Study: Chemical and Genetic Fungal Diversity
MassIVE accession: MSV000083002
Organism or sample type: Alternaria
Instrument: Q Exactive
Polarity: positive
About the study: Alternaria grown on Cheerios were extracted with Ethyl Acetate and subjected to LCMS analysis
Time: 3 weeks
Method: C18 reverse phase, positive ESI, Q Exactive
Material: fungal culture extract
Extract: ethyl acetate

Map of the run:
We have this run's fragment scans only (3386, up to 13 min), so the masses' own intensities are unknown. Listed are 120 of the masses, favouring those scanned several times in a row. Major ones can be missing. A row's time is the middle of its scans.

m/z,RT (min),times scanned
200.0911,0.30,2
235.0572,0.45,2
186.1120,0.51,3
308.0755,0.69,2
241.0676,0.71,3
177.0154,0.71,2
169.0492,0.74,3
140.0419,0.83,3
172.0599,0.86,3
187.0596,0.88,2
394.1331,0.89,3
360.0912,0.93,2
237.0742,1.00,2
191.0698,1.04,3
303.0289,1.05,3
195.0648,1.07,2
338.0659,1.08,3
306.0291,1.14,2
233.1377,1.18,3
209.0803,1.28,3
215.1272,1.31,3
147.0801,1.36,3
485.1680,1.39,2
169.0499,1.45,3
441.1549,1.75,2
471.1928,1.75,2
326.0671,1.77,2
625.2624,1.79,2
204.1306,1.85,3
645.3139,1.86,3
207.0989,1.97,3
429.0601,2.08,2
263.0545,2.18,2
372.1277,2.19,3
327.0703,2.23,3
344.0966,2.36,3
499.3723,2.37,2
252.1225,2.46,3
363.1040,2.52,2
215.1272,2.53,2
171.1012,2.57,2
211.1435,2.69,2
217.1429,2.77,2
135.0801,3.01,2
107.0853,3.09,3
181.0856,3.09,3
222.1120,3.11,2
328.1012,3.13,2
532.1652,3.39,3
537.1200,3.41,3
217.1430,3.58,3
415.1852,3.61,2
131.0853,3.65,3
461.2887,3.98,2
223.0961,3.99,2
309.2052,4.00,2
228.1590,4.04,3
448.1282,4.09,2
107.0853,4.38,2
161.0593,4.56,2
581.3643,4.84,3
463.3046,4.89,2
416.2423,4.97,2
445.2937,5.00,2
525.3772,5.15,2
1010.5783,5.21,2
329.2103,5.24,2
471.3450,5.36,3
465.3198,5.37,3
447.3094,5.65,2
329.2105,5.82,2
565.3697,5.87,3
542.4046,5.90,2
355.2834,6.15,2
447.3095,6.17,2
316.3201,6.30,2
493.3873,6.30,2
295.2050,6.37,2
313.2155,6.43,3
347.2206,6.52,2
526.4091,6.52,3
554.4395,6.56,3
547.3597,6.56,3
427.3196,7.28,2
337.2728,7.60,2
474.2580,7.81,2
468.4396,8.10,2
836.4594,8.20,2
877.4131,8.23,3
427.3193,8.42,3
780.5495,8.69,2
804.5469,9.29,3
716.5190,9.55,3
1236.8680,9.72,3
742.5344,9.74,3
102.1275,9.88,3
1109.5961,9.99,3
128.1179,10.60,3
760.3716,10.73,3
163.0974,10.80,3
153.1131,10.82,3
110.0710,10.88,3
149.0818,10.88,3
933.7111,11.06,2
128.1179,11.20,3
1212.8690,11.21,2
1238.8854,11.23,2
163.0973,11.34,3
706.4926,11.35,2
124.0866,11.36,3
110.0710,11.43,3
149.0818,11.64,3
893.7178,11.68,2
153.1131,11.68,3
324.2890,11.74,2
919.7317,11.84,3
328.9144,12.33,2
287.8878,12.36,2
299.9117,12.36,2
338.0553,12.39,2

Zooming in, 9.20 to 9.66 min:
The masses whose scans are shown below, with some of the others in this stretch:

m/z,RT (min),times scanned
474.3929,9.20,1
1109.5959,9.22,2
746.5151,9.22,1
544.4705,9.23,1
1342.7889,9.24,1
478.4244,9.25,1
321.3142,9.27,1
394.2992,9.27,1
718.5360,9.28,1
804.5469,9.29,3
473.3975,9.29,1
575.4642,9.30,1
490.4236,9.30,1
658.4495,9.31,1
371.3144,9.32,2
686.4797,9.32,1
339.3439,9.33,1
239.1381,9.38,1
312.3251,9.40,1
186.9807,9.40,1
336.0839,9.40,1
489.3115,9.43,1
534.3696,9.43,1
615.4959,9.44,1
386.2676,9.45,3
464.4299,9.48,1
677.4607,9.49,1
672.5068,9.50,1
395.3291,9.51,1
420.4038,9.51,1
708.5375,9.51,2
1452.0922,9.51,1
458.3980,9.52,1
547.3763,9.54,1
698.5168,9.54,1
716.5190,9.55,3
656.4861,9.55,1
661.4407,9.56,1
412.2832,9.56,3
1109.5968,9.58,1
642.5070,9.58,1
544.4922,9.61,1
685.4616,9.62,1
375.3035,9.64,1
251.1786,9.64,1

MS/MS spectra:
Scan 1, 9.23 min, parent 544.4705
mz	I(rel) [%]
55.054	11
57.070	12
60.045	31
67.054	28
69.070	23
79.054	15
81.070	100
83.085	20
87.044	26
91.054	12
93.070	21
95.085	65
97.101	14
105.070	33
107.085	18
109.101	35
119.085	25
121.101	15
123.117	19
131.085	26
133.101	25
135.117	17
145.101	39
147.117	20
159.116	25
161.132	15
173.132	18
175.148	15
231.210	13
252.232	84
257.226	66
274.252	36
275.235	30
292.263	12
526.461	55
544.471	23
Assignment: Composition C35H62NO3+; not identified further.
Annotated peaks:
  544.471: C35H62NO3+ (precursor)
  526.461: C35H60NO2+ (loss of H2O)
  292.263: C19H34NO+
  274.252: C19H32N+
  257.226: C19H29+
  252.232: C16H30NO+
  231.210: C17H27+
  175.148: C13H19+
  173.132: C13H17+
  161.132: C12H17+
  159.116: C12H15+
  147.117: C11H15+
  145.101: C11H13+
  135.117: C10H15+
  133.101: C10H13+
  131.085: C10H11+
  123.117: C9H15+
  119.085: C9H11+
  109.101: C8H13+
  107.085: C8H11+
  105.070: C8H9+
  97.101: C7H13+
  95.085: C7H11+
  93.070: C7H9+
  91.054: C7H7+
  87.044: C4H7O2+
  83.085: C6H11+
  81.070: C6H9+
  79.054: C6H7+
  69.070: C5H9+
  67.054: C5H7+
  60.045: C2H6NO+
  57.070: C4H9+
  55.054: C4H7+

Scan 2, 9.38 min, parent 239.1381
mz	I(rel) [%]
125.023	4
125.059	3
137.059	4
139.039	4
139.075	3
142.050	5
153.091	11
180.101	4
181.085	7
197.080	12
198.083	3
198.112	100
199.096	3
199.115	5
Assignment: Ion formula probably C12H19N2O3+.
Annotated peaks:
  198.112: C10H16NO3+ (loss of C2H3N)
  181.085: C10H13O3+ (loss of C2H6N2)
  153.091: C9H13O2+ (loss of C3H6N2O)
  142.050: C6H8NO3+ (loss of C6H11N)
  139.039: C7H7O3+
  125.023: C6H5O3+

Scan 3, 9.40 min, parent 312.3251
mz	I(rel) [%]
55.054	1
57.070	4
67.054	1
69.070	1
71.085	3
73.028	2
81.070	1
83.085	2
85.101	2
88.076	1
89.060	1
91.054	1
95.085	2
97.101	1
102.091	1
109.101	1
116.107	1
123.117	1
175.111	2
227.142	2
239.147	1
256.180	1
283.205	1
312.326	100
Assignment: Ion C20H42NO+, likely [M+H]+ of C20H41NO; structure open.
Annotated peaks:
  312.326: C20H42NO+ (precursor)
  123.117: C9H15+
  116.107: C6H14NO+
  109.101: C8H13+
  102.091: C5H12NO+
  97.101: C7H13+
  95.085: C7H11+
  88.076: C4H10NO+
  85.101: C6H13+
  83.085: C6H11+
  81.070: C6H9+
  71.085: C5H11+
  69.070: C5H9+
  67.054: C5H7+
  57.070: C4H9+
  55.054: C4H7+

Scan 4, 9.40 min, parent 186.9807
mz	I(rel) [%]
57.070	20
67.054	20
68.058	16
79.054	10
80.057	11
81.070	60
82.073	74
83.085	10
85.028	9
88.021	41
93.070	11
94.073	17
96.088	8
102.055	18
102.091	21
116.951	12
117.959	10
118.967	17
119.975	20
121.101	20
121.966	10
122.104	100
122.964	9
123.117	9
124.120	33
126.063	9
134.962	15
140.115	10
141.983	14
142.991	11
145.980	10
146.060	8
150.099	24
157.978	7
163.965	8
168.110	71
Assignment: Losses from the precursor: CO2 to 142.991. No confident formula. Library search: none.

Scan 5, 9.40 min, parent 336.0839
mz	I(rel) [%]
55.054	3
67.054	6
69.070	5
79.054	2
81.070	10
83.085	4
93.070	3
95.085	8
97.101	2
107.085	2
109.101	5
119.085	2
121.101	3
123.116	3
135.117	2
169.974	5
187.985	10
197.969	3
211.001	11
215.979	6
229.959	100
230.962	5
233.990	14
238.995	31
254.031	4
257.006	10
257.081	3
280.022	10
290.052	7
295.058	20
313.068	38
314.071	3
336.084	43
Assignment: Low-mass fragments fit 95.085 C7H11+, 81.070 C6H9+, 69.070 C5H9+, 67.054 C5H7+. No confident formula. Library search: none.

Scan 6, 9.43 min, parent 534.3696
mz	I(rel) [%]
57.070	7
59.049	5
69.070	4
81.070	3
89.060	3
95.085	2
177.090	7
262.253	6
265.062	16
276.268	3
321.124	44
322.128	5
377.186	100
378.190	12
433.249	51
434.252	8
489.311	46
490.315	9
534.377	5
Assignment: Losses from the precursor: C2H7N to 489.311. Tentative formulas, best first: C31H53NO4P+ 0.75. If right, neutral C31H52NO4P, [M+H]+. Under C31H53NO4P+: assigned ions: 489.311 C29H46O4P+, 433.249 C25H38O4P+, 377.186 C21H30O4P+, 321.124 C17H22O4P+, 265.062 C13H14O4P+, 262.253 C18H32N+, 59.049 C3H7O+, 57.070 C4H9+. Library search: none.

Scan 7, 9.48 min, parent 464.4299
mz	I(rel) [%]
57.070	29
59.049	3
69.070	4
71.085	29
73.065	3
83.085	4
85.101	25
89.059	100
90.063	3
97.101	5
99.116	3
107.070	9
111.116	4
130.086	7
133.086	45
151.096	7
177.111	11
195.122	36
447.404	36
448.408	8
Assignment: [M+NH4]+ of C26H54O5; a weak lead is 2-[2-[2-(2-octadecoxyethoxy)ethoxy]ethoxy]ethanol, CCCCCCCCCCCCCCCCCCOCCOCCOCCOCCO or something close to it.
Annotated peaks:
  447.404: C26H55O5+ (loss of NH3)
  195.122: C8H19O5+
  151.096: C6H15O4+
  107.070: C4H11O3+
  97.101: C7H13+
  85.101: C6H13+
  83.085: C6H11+
  71.085: C5H11+
  69.070: C5H9+
  57.070: C4H9+

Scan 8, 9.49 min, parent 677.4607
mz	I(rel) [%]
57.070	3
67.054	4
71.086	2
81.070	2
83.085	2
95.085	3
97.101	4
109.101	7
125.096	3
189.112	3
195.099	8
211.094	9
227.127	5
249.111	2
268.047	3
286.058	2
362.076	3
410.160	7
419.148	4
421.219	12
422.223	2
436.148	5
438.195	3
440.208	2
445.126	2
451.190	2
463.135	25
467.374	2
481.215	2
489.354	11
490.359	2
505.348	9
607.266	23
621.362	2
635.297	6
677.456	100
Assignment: Composition C37H66NaO9+; not identified further. Class: Glycerolipids.
Annotated peaks:
  677.456: C37H66NaO9+ (precursor)
  505.348: C28H50NaO6+
  489.354: C28H50NaO5+
  421.219: C21H34NaO7+
  249.111: C14H17O4+
  227.127: C12H19O4+
  211.094: C9H16NaO4+
  195.099: C9H16NaO3+
  189.112: C9H17O4+
  125.096: C8H13O+
  109.101: C8H13+
  97.101: C7H13+
  95.085: C7H11+
  83.085: C6H11+
  81.070: C6H9+
  71.086: C5H11+
  67.054: C5H7+
  57.070: C4H9+

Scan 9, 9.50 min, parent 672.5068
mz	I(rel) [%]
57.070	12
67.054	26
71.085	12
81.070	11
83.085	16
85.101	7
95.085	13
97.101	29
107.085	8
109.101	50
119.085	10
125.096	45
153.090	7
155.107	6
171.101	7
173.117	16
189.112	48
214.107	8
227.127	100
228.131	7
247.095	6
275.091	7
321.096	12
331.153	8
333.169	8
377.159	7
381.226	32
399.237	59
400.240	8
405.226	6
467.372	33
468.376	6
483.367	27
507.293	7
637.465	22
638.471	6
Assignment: Low-mass fragments fit 173.117 C9H17O3+, 171.101 C9H15O3+, 155.107 C9H15O2+, 125.096 C8H13O+, 119.085 C9H11+, 109.101 C8H13+, 107.085 C8H11+, 97.101 C7H13+, 95.085 C7H11+, 85.101 C6H13+, 83.085 C6H11+, 81.070 C6H9+, 71.085 C5H11+, 67.054 C5H7+, 57.070 C4H9+. No confident formula. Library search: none.

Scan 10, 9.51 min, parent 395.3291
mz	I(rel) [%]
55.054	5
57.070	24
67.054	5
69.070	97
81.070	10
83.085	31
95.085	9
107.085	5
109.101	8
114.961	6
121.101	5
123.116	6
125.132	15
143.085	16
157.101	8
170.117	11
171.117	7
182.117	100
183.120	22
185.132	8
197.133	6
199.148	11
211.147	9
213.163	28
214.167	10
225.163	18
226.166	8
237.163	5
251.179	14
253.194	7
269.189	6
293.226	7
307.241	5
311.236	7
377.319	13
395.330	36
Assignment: Composition C28H43O+; not identified further.
Annotated peaks:
  395.330: C28H43O+ (precursor)
  377.319: C28H41+ (loss of H2O)
  311.236: C22H31O+ (loss of C6H12)
  307.241: C23H31+ (loss of C5H12O)
  293.226: C22H29+
  269.189: C19H25O+
  253.194: C19H25+
  251.179: C19H23+
  237.163: C18H21+
  225.163: C17H21+
  213.163: C16H21+
  211.147: C16H19+
  199.148: C15H19+
  185.132: C14H17+
  171.117: C13H15+
  157.101: C12H13+
  143.085: C11H11+
  125.132: C9H17+
  123.116: C9H15+
  109.101: C8H13+
  107.085: C8H11+
  95.085: C7H11+
  83.085: C6H11+
  81.070: C6H9+
  69.070: C5H9+
  67.054: C5H7+
  57.070: C4H9+
  55.054: C4H7+
Structure candidates for C28H42O [M+H]+, most likely first:
  31% CC(C)C(C)C=CC(C)C1CC=C2C3=C(CCC21C)C1(C)CCC(O)CC1=CC3
  69% none of these

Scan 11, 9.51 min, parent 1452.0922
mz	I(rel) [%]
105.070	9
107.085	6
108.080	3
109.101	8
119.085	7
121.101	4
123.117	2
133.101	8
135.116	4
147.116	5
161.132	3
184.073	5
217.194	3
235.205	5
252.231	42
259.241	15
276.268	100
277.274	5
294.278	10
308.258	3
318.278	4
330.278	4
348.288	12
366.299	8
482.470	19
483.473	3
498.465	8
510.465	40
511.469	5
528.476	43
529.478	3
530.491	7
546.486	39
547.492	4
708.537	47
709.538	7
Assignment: Ion formula probably C82H151N2O18+. This ion alone may not settle the call.
Annotated peaks:
  510.465: C35H60NO+
  498.465: C34H60NO+
  482.470: C34H60N+
  366.299: C22H40NO3+
  348.288: C22H38NO2+
  318.278: C21H36NO+
  294.278: C19H36NO+
  276.268: C19H34N+
  259.241: C19H31+
  252.231: C16H30NO+
  235.205: C16H27O+
  147.116: C11H15+
  133.101: C10H13+
  119.085: C9H11+
  109.101: C8H13+
  107.085: C8H11+
  105.070: C8H9+

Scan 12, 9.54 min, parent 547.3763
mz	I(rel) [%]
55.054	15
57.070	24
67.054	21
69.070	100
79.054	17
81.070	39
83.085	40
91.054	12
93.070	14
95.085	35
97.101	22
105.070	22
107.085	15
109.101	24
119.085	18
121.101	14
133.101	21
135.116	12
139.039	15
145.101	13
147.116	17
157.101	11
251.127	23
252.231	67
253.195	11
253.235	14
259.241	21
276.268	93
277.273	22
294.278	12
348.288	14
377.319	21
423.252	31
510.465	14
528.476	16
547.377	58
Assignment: Tentative formulas, best first: C28H55N2O6S+ 0.58. Under C28H55N2O6S+: assigned ions: 423.252 C19H39N2O6S+, 377.319 C20H45N2O2S+, 348.288 C22H38NO2+, 294.278 C19H36NO+, 276.268 C19H34N+, 259.241 C19H31+, 253.195 C19H25+, 252.231 C16H30NO+, 251.127 C14H19O4+, 157.101 C12H13+, 147.116 C11H15+, 145.101 C11H13+, 139.039 C7H7O3+, 135.116 C10H15+, 133.101 C10H13+, 119.085 C9H11+, 109.101 C8H13+, 107.085 C8H11+, 105.070 C8H9+, 97.101 C7H13+, 95.085 C7H11+, 93.070 C7H9+, 91.054 C7H7+, 83.085 C6H11+, 81.070 C6H9+, 79.054 C6H7+, 69.070 C5H9+, 67.054 C5H7+, 57.070 C4H9+, 55.054 C4H7+. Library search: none.

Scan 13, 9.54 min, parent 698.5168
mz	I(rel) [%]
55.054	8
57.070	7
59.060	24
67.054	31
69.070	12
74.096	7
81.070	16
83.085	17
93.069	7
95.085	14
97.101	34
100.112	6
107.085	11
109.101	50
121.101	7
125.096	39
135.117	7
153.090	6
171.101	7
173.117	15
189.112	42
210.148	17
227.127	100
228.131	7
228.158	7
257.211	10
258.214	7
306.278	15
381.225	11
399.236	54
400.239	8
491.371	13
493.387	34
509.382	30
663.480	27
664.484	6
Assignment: Ion formula probably C39H72NO9+.
Annotated peaks:
  663.480: C39H67O8+ (loss of H2O + NH3)
  509.382: C30H53O6+
  493.387: C30H53O5+
  491.371: C30H51O5+
  399.236: C21H35O7+
  381.225: C21H33O6+
  306.278: C20H36NO+
  257.211: C15H29O3+
  227.127: C12H19O4+
  210.148: C12H20NO2+
  189.112: C9H17O4+
  173.117: C9H17O3+
  171.101: C9H15O3+
  153.090: C9H13O2+
  135.117: C10H15+
  125.096: C8H13O+
  109.101: C8H13+
  107.085: C8H11+
  97.101: C7H13+
  95.085: C7H11+
  93.069: C7H9+
  83.085: C6H11+
  81.070: C6H9+
  69.070: C5H9+
  67.054: C5H7+
  57.070: C4H9+
  55.054: C4H7+

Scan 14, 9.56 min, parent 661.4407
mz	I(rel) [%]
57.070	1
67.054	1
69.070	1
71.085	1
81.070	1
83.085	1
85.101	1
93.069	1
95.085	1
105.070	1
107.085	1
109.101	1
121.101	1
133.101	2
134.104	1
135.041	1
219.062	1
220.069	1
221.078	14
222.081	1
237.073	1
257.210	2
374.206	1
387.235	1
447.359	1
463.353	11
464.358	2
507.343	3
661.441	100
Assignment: Ion formula probably C40H62NaO6+. This ion alone may not settle the call.
Annotated peaks:
  661.441: C40H62NaO6+ (precursor)
  507.343: C31H48NaO4+
  463.353: C30H48NaO2+
  447.359: C30H48NaO+
  257.210: C15H29O3+
  237.073: C10H14NaO5+
  221.078: C10H14NaO4+
  219.062: C10H12NaO4+
  135.041: C6H8NaO2+
  133.101: C10H13+
  109.101: C8H13+
  107.085: C8H11+
  95.085: C7H11+
  93.069: C7H9+
  83.085: C6H11+
  81.070: C6H9+
  69.070: C5H9+
  67.054: C5H7+
  57.070: C4H9+

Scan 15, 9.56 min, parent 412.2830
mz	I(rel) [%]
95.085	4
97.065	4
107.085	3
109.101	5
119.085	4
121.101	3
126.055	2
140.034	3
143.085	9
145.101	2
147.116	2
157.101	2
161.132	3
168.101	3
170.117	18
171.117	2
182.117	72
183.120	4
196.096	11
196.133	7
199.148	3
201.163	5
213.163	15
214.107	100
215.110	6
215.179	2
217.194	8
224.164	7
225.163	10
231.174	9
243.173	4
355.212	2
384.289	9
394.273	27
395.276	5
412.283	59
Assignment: Composition C26H38NO3+; not identified further.
Annotated peaks:
  412.283: C26H38NO3+ (precursor)
  394.273: C26H36NO2+ (loss of H2O)
  384.289: C25H38NO2+ (loss of CO)
  243.173: C17H23O+
  231.174: C16H23O+
  225.163: C17H21+
  224.164: C13H22NO2+
  217.194: C16H25+
  213.163: C16H21+
  201.163: C15H21+
  196.133: C11H18NO2+
  196.096: C10H14NO3+
  182.117: C10H16NO2+
  170.117: C9H16NO2+
  143.085: C11H11+
  119.085: C9H11+
  109.101: C8H13+
  97.065: C6H9O+
  95.085: C7H11+

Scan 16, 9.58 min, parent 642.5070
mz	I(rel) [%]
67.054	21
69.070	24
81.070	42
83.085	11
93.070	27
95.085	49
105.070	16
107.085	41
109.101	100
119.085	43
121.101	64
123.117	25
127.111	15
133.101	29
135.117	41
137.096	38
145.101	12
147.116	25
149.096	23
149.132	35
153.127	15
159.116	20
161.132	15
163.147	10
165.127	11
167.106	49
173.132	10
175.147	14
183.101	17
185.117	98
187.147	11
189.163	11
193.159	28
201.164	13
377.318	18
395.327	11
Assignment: Ion formula probably C40H68NO5+.
Annotated peaks:
  201.164: C15H21+
  193.159: C13H21O+
  189.163: C14H21+
  187.147: C14H19+
  185.117: C10H17O3+
  183.101: C10H15O3+
  175.147: C13H19+
  173.132: C13H17+
  167.106: C10H15O2+
  165.127: C11H17O+
  163.147: C12H19+
  161.132: C12H17+
  159.116: C12H15+
  153.127: C10H17O+
  149.132: C11H17+
  149.096: C10H13O+
  147.116: C11H15+
  145.101: C11H13+
  137.096: C9H13O+
  135.117: C10H15+
  133.101: C10H13+
  127.111: C8H15O+
  123.117: C9H15+
  119.085: C9H11+
  109.101: C8H13+
  107.085: C8H11+
  105.070: C8H9+
  95.085: C7H11+
  93.070: C7H9+
  83.085: C6H11+
  81.070: C6H9+
  69.070: C5H9+
  67.054: C5H7+

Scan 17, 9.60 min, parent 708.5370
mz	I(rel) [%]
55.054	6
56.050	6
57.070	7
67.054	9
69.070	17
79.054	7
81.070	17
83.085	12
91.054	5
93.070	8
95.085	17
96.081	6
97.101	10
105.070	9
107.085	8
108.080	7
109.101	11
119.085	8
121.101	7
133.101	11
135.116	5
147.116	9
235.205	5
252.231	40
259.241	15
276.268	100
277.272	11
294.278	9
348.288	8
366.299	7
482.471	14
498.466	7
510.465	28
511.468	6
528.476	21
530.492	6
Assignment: Ion C41H74NO8+, likely [M+H]+ of C41H73NO8; structure open.
Annotated peaks:
  530.492: C35H64NO2+
  528.476: C35H62NO2+
  510.465: C35H60NO+
  498.466: C34H60NO+
  482.471: C34H60N+
  366.299: C22H40NO3+
  348.288: C22H38NO2+
  294.278: C19H36NO+
  276.268: C19H34N+
  259.241: C19H31+
  252.231: C16H30NO+
  235.205: C16H27O+
  147.116: C11H15+
  135.116: C10H15+
  133.101: C10H13+
  119.085: C9H11+
  109.101: C8H13+
  108.080: C7H10N+
  107.085: C8H11+
  105.070: C8H9+
  97.101: C7H13+
  96.081: C6H10N+
  95.085: C7H11+
  93.070: C7H9+
  91.054: C7H7+
  83.085: C6H11+
  81.070: C6H9+
  79.054: C6H7+
  69.070: C5H9+
  67.054: C5H7+
  57.070: C4H9+
  56.050: C3H6N+
  55.054: C4H7+

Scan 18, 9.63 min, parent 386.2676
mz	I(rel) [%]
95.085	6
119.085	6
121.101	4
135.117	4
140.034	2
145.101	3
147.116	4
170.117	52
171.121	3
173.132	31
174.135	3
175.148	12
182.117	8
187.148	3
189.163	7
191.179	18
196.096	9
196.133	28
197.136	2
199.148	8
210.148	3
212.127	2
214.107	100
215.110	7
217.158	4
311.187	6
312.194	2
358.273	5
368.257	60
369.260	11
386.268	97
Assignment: Ion C24H36NO3+, likely [M+H]+ of C24H35NO3; structure open.
Annotated peaks:
  386.268: C24H36NO3+ (precursor)
  368.257: C24H34NO2+ (loss of H2O)
  358.273: C23H36NO2+ (loss of CO)
  217.158: C15H21O+
  199.148: C15H19+
  196.133: C11H18NO2+
  196.096: C10H14NO3+
  191.179: C14H23+
  189.163: C14H21+
  182.117: C10H16NO2+
  175.148: C13H19+
  173.132: C13H17+
  170.117: C9H16NO2+
  135.117: C10H15+
  119.085: C9H11+
  95.085: C7H11+

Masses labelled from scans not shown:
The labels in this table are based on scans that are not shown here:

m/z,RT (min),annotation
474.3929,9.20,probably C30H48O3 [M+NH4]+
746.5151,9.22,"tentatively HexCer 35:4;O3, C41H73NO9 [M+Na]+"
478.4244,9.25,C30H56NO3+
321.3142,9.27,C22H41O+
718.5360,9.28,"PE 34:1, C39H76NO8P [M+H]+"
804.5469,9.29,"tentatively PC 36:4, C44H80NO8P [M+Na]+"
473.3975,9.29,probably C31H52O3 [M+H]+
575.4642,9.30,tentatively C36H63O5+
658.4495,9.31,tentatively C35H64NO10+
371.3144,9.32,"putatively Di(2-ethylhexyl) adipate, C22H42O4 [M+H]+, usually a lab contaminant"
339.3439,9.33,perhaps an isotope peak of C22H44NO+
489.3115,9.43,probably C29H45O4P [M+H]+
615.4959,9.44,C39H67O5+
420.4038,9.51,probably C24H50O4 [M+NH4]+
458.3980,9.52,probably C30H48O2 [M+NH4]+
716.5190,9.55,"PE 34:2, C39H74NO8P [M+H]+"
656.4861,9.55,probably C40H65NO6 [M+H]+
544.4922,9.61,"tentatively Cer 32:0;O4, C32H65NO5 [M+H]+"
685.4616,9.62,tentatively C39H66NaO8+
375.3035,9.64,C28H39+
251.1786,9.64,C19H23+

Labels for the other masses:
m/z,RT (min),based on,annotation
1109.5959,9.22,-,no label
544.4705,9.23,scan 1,C35H62NO3+
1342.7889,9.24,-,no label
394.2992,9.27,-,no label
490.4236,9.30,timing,probably [M+NH4]+ of the molecule that gives 473.3975 (C31H52O3)
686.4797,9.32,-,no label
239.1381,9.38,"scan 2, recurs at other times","tentatively C12H19N2O3+ (perhaps background, or a peak's tail)"
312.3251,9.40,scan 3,probably C20H41NO [M+H]+
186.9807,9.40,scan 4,no label
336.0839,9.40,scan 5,no label
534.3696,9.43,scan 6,no label
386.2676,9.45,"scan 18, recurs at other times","probably C24H35NO3 [M+H]+ (perhaps background, or a peak's tail)"
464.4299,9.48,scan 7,"tentatively 2-[2-[2-(2-octadecoxyethoxy)ethoxy]ethoxy]ethanol or an isomer, C26H54O5 [M+NH4]+, usually a lab contaminant"
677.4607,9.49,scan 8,C37H66NaO9+
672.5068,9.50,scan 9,no label
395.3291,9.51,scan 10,C28H43O+
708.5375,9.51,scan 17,probably C41H73NO8 [M+H]+
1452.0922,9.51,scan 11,tentatively C82H151N2O18+
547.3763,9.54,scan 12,no label
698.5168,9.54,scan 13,tentatively C39H72NO9+
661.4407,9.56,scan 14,tentatively C40H62NaO6+
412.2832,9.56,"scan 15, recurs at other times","C26H38NO3+ (perhaps background, or a peak's tail)"
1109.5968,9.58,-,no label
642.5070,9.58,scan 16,tentatively C40H68NO5+

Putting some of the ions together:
- At 9.29 min, 2 masses probably come from one molecule, C31H52O3: 473.3975 [M+H]+ and 490.4236 [M+NH4]+.